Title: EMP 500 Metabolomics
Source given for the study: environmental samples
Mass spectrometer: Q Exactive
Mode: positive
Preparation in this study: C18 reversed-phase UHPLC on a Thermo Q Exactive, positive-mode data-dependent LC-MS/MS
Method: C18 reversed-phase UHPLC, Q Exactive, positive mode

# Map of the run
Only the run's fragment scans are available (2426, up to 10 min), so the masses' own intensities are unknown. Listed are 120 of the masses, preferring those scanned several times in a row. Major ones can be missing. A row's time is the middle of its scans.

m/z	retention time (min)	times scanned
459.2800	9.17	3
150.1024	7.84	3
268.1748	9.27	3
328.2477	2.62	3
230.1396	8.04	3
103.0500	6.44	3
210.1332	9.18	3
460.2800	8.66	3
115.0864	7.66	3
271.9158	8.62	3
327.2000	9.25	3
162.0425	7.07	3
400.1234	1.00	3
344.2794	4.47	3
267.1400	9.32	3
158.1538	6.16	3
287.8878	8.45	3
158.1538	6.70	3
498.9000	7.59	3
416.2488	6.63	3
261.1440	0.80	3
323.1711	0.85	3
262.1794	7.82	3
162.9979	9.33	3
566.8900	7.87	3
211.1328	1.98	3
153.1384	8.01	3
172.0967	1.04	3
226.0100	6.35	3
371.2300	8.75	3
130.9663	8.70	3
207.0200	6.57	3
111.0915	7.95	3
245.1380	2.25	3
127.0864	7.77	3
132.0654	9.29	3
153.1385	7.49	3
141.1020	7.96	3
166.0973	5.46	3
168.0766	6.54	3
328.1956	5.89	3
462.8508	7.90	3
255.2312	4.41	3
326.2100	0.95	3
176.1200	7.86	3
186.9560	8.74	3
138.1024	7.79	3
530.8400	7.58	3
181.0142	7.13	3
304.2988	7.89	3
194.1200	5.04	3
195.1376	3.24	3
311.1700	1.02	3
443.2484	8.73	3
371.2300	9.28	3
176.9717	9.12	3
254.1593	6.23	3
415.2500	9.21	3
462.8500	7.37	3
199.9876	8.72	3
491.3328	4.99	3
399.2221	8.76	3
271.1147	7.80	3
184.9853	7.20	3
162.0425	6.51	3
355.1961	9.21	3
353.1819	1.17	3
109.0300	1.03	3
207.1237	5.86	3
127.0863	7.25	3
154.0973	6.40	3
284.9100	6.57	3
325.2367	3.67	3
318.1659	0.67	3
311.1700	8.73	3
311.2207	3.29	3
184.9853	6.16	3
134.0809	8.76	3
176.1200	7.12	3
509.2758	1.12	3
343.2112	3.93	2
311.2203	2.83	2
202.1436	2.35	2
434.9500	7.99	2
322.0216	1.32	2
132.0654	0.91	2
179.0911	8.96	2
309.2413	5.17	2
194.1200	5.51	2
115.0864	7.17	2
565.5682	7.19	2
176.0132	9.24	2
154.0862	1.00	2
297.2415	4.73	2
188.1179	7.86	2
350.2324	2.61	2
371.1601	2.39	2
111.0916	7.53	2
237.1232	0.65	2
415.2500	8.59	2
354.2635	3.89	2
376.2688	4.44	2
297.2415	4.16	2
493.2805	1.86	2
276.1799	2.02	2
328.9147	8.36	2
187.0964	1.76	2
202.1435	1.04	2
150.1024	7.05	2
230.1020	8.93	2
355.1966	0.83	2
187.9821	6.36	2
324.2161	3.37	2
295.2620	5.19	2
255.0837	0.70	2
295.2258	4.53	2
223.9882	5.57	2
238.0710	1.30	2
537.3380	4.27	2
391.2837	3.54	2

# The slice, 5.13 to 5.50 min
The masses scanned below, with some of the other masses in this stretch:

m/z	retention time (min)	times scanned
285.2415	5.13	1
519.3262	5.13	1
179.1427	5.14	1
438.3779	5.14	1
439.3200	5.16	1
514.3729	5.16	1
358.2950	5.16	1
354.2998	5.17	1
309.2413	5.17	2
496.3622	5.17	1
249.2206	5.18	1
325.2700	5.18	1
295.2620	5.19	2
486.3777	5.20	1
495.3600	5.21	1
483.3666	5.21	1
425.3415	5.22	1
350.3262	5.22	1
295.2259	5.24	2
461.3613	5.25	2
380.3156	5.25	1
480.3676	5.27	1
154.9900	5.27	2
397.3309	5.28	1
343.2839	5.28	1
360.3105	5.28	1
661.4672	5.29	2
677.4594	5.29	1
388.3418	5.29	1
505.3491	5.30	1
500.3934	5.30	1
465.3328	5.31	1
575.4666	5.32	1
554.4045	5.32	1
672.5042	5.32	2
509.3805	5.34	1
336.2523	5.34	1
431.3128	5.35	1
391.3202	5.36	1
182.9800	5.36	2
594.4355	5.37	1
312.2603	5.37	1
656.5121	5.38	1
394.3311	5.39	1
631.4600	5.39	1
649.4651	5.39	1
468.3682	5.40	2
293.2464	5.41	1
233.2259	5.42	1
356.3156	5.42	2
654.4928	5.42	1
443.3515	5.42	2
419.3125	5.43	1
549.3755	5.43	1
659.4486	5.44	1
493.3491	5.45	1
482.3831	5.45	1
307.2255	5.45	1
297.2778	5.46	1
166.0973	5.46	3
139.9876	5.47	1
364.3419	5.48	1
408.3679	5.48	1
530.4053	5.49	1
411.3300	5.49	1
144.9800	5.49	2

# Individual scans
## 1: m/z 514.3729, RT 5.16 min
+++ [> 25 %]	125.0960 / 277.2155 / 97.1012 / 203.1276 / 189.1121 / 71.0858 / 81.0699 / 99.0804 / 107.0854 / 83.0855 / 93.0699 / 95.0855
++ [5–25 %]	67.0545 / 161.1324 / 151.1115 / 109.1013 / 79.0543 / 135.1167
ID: Assigned product ions: 277.2155 C18H29O2+, 203.1276 C10H19O4+, 125.0960 C8H13O+, 97.1012 C7H13+. Tentative composition C28H52NO7+.

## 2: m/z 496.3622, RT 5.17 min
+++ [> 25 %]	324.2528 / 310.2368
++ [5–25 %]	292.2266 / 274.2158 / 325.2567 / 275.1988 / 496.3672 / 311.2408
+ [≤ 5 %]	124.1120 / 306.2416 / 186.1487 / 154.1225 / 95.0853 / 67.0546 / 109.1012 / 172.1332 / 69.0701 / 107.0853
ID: Fragment formulas: 324.2528 C19H34NO3+, 310.2368 C18H32NO3+, 292.2266 C18H30NO2+. Tentative composition C28H50NO6+.

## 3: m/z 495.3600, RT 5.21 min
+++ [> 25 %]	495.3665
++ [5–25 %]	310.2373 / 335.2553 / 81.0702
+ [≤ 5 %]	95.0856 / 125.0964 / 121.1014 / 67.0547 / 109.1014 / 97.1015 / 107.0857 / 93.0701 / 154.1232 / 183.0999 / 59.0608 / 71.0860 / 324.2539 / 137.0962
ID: By mass alone: 125.0964 C8H13O+, 121.1014 C9H13+, 95.0856 C7H11+, 81.0702 C6H9+, 67.0547 C5H7+.

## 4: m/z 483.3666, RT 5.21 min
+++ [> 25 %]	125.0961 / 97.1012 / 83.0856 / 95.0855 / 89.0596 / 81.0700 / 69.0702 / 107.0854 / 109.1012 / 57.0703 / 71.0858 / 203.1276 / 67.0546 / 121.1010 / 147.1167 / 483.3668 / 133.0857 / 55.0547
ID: Tentative composition C28H51O6+. A better scan would help confirm this.

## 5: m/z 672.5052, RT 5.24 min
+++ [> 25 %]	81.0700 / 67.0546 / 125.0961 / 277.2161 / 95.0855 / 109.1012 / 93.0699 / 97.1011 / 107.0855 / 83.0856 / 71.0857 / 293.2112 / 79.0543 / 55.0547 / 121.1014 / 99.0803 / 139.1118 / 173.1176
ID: Tentative composition C37H70NO9+. The call may need more than this one scan.

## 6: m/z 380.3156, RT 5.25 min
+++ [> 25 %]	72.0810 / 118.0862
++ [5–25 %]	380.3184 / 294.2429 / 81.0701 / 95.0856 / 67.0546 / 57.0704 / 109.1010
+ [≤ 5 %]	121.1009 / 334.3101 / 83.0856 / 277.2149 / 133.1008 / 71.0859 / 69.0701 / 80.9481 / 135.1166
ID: Likely formula C23H41NO3 ([M+H]+, ion C23H42NO3+). Likely class: Carboxylic acids and derivatives.

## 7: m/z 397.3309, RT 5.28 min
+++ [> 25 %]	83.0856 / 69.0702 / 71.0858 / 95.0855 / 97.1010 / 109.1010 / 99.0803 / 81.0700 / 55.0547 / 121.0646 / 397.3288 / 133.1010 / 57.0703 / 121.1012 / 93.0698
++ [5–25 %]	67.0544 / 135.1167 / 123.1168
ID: Fragment formulas: 83.0856 C6H11+, 69.0702 C5H9+. The ion is C24H45O4+.

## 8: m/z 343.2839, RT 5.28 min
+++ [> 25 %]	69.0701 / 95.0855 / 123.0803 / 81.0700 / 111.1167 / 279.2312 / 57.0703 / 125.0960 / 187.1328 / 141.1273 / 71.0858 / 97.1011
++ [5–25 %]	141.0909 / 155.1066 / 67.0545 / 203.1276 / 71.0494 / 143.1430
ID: Peaks explained: 123.0803 C8H11O+, 95.0855 C7H11+, 81.0700 C6H9+, 69.0701 C5H9+. Likely formula C20H38O4 ([M+H]+, ion C20H39O4+).

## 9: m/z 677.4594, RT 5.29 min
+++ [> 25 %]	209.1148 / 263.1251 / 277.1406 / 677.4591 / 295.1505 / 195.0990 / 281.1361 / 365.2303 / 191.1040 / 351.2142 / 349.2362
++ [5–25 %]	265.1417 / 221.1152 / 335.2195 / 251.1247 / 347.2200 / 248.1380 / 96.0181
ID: Candidate ion formulas, none certain: C37H66NaO9+ 0.19.

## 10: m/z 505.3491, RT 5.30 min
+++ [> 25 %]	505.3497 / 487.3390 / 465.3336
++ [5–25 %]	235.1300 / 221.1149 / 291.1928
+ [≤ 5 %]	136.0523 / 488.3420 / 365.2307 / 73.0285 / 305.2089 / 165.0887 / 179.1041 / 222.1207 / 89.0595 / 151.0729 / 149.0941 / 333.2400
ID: Fragment formulas: 487.3390 C28H48NaO5+, 235.1300 C12H20NaO3+. Likely formula C28H50O6 ([M+Na]+, ion C28H50NaO6+).

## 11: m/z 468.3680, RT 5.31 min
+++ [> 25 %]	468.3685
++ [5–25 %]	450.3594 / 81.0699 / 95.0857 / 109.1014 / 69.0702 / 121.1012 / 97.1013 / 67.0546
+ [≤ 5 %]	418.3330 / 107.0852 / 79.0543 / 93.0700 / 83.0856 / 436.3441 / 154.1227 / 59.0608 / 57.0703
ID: Fragment formulas: 450.3594 C27H48NO4+, 121.1012 C9H13+, 109.1014 C8H13+, 95.0857 C7H11+, 81.0699 C6H9+, 69.0702 C5H9+. Tentative composition C27H50NO5+.

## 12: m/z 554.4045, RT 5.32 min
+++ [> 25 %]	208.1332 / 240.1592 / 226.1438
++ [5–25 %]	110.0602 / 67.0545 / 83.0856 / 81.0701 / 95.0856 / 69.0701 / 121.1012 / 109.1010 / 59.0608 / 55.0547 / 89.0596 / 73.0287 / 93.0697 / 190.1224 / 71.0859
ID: Candidate ion formulas, none certain: C31H56NO7+ 0.73. Under C31H56NO7+: assigned ions: 240.1592 C13H22NO3+, 226.1438 C12H20NO3+, 208.1332 C12H18NO2+, 110.0602 C6H8NO+, 83.0856 C6H11+, 67.0545 C5H7+.

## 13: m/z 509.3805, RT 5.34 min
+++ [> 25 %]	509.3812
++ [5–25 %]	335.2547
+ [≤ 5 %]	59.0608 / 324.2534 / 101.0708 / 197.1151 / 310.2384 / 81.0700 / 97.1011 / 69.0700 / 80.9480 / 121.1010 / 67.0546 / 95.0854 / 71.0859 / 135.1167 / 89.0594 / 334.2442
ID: Peaks explained: 335.2547 C19H36NaO3+, 197.1151 C9H18NaO3+. Tentative composition C28H54NaO6+.

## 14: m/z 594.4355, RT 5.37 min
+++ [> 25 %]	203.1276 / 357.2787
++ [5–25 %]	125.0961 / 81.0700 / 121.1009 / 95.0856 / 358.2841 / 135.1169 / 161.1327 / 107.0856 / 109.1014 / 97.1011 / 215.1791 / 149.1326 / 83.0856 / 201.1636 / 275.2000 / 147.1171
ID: Fragments: 357.2787 C24H37O2+, 203.1276 C10H19O4+, 81.0700 C6H9+. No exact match. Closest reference: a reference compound, CC(CCC(=O)O)C1CCC2C3C(O)CC4CC(OC(=O)CCC(=O)O)CCC4(C)C3CCC12C ([M+NH4]+ 510.3425), shifted by +84.0939 (+C6H12). (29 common, 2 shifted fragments) That gives C34H56O7 ([M+NH4]+). Treat the relationship as a lead only.

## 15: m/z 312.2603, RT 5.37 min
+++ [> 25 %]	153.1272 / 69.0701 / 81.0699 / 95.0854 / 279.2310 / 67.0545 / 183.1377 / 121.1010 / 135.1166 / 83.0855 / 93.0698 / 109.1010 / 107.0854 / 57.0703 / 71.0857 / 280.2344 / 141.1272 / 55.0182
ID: Tentatively the lipid FA 18:2;O methyl ester (C19H34O3, [M+H]+). The selected precursor is its M+1 isotope peak.

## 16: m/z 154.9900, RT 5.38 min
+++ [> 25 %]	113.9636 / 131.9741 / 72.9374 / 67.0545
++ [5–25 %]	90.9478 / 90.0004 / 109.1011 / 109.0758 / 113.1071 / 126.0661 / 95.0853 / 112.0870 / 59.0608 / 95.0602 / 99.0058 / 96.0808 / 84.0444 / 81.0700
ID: Reads as iron adduct ion (FeC4H7N2O+).

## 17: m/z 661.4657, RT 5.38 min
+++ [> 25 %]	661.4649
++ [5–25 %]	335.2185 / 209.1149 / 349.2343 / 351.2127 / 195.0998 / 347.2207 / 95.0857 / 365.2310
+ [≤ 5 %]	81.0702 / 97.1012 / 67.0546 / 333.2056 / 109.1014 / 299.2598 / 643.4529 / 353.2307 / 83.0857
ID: By mass alone: 109.1014 C8H13+, 97.1012 C7H13+, 95.0857 C7H11+, 81.0702 C6H9+, 67.0546 C5H7+.

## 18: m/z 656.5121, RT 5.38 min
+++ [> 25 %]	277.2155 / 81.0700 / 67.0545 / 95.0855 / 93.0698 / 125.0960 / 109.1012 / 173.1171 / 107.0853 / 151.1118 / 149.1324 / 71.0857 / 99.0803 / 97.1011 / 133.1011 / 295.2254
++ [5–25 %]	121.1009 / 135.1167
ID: Candidate ion formulas, none certain: C37H70NO8+ 0.16. By mass alone: 109.1012 C8H13+, 95.0855 C7H11+, 93.0698 C7H9+, 81.0700 C6H9+, 67.0545 C5H7+.

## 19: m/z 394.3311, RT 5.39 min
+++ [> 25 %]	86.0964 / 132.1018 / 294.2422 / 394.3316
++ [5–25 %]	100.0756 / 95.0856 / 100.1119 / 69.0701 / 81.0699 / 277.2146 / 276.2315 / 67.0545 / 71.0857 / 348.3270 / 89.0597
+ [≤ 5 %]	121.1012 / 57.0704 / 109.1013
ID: The ion is C24H44NO3+. A better scan would help confirm this.

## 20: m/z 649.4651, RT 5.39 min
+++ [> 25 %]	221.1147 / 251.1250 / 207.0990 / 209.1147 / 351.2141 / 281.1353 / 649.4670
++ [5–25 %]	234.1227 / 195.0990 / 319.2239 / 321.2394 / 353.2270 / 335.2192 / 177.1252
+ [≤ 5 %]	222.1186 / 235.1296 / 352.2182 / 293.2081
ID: Candidate ion formulas, none certain: C36H66NaO8+ 0.15.

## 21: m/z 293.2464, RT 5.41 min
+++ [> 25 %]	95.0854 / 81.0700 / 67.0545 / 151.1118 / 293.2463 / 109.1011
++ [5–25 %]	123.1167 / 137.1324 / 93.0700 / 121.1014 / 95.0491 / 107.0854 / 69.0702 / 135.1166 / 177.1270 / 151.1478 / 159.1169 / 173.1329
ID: Assigned ions: 95.0854 C7H11+, 81.0700 C6H9+. Tentatively the lipid FA 18:3 methyl ester (C19H32O2, [M+H]+).

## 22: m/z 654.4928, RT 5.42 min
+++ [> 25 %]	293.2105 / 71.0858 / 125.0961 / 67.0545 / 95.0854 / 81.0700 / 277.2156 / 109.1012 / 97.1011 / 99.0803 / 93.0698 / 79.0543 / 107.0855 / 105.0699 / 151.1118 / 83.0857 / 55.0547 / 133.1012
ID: Peaks explained: 293.2105 C18H29O3+, 71.0858 C5H11+. Likely formula C37H64O8 ([M+NH4]+, ion C37H68NO8+).

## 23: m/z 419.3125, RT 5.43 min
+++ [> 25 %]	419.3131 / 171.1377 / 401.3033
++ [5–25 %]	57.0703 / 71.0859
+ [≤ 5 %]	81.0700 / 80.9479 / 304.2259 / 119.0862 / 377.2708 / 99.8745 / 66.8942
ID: Likely formula C24H44O4 ([M+Na]+, ion C24H44NaO4+). A better scan would help confirm this.

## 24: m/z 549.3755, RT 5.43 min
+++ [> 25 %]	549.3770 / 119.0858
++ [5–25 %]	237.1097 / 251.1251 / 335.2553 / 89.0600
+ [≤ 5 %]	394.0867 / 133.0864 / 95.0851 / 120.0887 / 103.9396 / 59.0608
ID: Likely formula C30H54O7 ([M+Na]+, ion C30H54NaO7+). Another ion of the same compound would help confirm this.

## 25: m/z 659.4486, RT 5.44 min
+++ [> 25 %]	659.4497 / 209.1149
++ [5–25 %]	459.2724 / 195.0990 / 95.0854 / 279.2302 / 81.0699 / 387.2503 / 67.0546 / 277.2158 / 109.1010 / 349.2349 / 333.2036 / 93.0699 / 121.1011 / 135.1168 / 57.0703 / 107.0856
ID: Appears at about the same time as scan 22, and the two masses fit one molecule, C37H64O8, as [M+NH4]+ there and [M+Na]+ here. So this ion is probably C37H64NaO8+.

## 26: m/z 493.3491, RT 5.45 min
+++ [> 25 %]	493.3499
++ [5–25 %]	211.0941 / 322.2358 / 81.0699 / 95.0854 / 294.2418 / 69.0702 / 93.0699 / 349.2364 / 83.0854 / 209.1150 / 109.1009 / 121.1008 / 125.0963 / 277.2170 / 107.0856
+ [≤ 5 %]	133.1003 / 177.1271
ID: Likely formula C27H50O6 ([M+Na]+, ion C27H50NaO6+). A better scan would help confirm this.
Possible structures for C27H50O6 [M+Na]+ (probability):
12-(8-carboxyoctanoyloxy)octadecanoic acid, CCCCCCC(CCCCCCCCCCC(=O)O)OC(=O)CCCCCCCC(=O)O: 0.19
none of these: 0.81

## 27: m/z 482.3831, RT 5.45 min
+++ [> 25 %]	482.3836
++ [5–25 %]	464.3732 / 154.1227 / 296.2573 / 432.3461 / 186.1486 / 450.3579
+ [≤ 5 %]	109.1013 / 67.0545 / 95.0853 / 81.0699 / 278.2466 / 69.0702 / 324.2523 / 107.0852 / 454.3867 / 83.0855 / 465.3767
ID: Peaks explained: 464.3732 C28H50NO4+, 432.3461 C27H46NO3+, 296.2573 C18H34NO2+, 154.1227 C9H16NO+. The ion is C28H52NO5+.

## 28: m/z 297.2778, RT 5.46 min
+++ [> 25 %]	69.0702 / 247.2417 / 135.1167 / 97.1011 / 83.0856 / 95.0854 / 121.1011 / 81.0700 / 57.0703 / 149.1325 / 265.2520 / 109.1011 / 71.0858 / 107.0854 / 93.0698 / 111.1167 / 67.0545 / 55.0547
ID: Assigned ions: 247.2417 C18H31+, 135.1167 C10H15+, 69.0702 C5H9+. Tentatively the lipid FA 18:1 methyl ester (C19H36O2, [M+H]+).

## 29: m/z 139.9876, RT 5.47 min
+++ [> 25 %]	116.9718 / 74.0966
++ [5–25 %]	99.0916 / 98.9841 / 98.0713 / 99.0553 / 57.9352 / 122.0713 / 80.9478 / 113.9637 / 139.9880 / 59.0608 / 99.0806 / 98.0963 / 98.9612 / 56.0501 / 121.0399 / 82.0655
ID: Reads as inorganic or metal-containing ion. A better scan would help confirm this.

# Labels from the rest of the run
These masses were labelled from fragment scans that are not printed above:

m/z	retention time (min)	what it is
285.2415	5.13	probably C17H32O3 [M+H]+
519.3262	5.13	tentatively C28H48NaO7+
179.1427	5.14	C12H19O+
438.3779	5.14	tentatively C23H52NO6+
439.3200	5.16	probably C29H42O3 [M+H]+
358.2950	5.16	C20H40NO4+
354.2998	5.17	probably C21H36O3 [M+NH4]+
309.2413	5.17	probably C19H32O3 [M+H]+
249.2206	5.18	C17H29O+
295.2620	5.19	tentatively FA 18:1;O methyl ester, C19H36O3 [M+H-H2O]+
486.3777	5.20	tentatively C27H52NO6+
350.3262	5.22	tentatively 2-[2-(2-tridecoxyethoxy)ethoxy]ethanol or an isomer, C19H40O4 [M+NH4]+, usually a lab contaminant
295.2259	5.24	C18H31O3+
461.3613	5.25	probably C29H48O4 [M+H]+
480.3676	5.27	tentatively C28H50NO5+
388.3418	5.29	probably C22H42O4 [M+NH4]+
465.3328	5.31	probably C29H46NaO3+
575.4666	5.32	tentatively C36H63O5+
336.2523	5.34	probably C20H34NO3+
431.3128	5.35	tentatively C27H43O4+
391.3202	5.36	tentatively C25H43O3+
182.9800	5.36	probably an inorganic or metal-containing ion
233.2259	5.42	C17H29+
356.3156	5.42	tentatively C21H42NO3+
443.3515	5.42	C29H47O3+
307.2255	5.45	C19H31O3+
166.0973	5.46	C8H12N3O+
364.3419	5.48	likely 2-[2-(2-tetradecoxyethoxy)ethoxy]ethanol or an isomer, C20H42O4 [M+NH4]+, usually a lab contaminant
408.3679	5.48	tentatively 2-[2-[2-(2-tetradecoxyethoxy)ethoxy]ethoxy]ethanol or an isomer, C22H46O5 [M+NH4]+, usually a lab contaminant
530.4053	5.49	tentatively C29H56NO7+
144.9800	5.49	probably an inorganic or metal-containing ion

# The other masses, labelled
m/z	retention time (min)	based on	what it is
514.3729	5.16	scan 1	tentatively C28H52NO7+
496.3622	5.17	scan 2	tentatively C28H50NO6+
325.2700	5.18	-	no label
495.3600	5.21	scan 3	no label
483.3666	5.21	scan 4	tentatively C28H51O6+
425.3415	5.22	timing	probably [M+H-2H2O]+ of the molecule that gives 461.3613 (C29H48O4)
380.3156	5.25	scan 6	probably C23H41NO3 [M+H]+
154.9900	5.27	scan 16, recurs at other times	probably an iron adduct ion (perhaps background, or a peak's tail)
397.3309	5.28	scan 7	C24H45O4+
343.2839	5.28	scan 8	probably C20H38O4 [M+H]+
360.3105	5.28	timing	probably [M+NH4]+ of the molecule that gives 343.2839 (C20H38O4)
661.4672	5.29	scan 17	no label
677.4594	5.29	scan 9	no label
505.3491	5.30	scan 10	probably C28H50O6 [M+Na]+
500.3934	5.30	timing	probably [M+NH4]+ of the molecule that gives 505.3491 (C28H50O6)
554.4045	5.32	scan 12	no label
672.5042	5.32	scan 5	tentatively C37H70NO9+
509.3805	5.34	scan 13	tentatively C28H54NaO6+
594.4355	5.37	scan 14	probably C34H56O7 [M+NH4]+
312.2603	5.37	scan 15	perhaps an isotope peak of C19H35O3+
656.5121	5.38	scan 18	no label
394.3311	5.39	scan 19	probably C24H44NO3+
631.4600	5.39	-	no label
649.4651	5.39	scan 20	no label
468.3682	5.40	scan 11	tentatively C27H50NO5+
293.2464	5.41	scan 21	tentatively FA 18:3 methyl ester, C19H32O2 [M+H]+
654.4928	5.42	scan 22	probably C37H64O8 [M+NH4]+
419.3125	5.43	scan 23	probably C24H44O4 [M+Na]+
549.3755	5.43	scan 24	probably C30H54O7 [M+Na]+
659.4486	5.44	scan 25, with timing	probably [M+Na]+ of the molecule that gives 654.4928 (C37H64O8)
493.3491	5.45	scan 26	probably C27H50O6 [M+Na]+
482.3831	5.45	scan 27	C28H52NO5+
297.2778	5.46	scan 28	tentatively FA 18:1 methyl ester, C19H36O2 [M+H]+
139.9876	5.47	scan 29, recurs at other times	probably an inorganic or metal-containing ion (perhaps background, or a peak's tail)
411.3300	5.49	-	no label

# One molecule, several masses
- At 5.25 min, 2 masses probably come from one molecule, C29H48O4: 461.3613 [M+H]+ and 425.3415 [M+H-2H2O]+.
- At 5.28 min, 2 masses probably come from one molecule, C20H38O4: 343.2839 [M+H]+ and 360.3105 [M+NH4]+.
- At 5.30 min, 2 masses probably come from one molecule, C28H50O6: 505.3491 [M+Na]+ and 500.3934 [M+NH4]+.
- At 5.42 min, 2 masses probably come from one molecule, C37H64O8: 654.4928 [M+NH4]+ and 659.4486 [M+Na]+.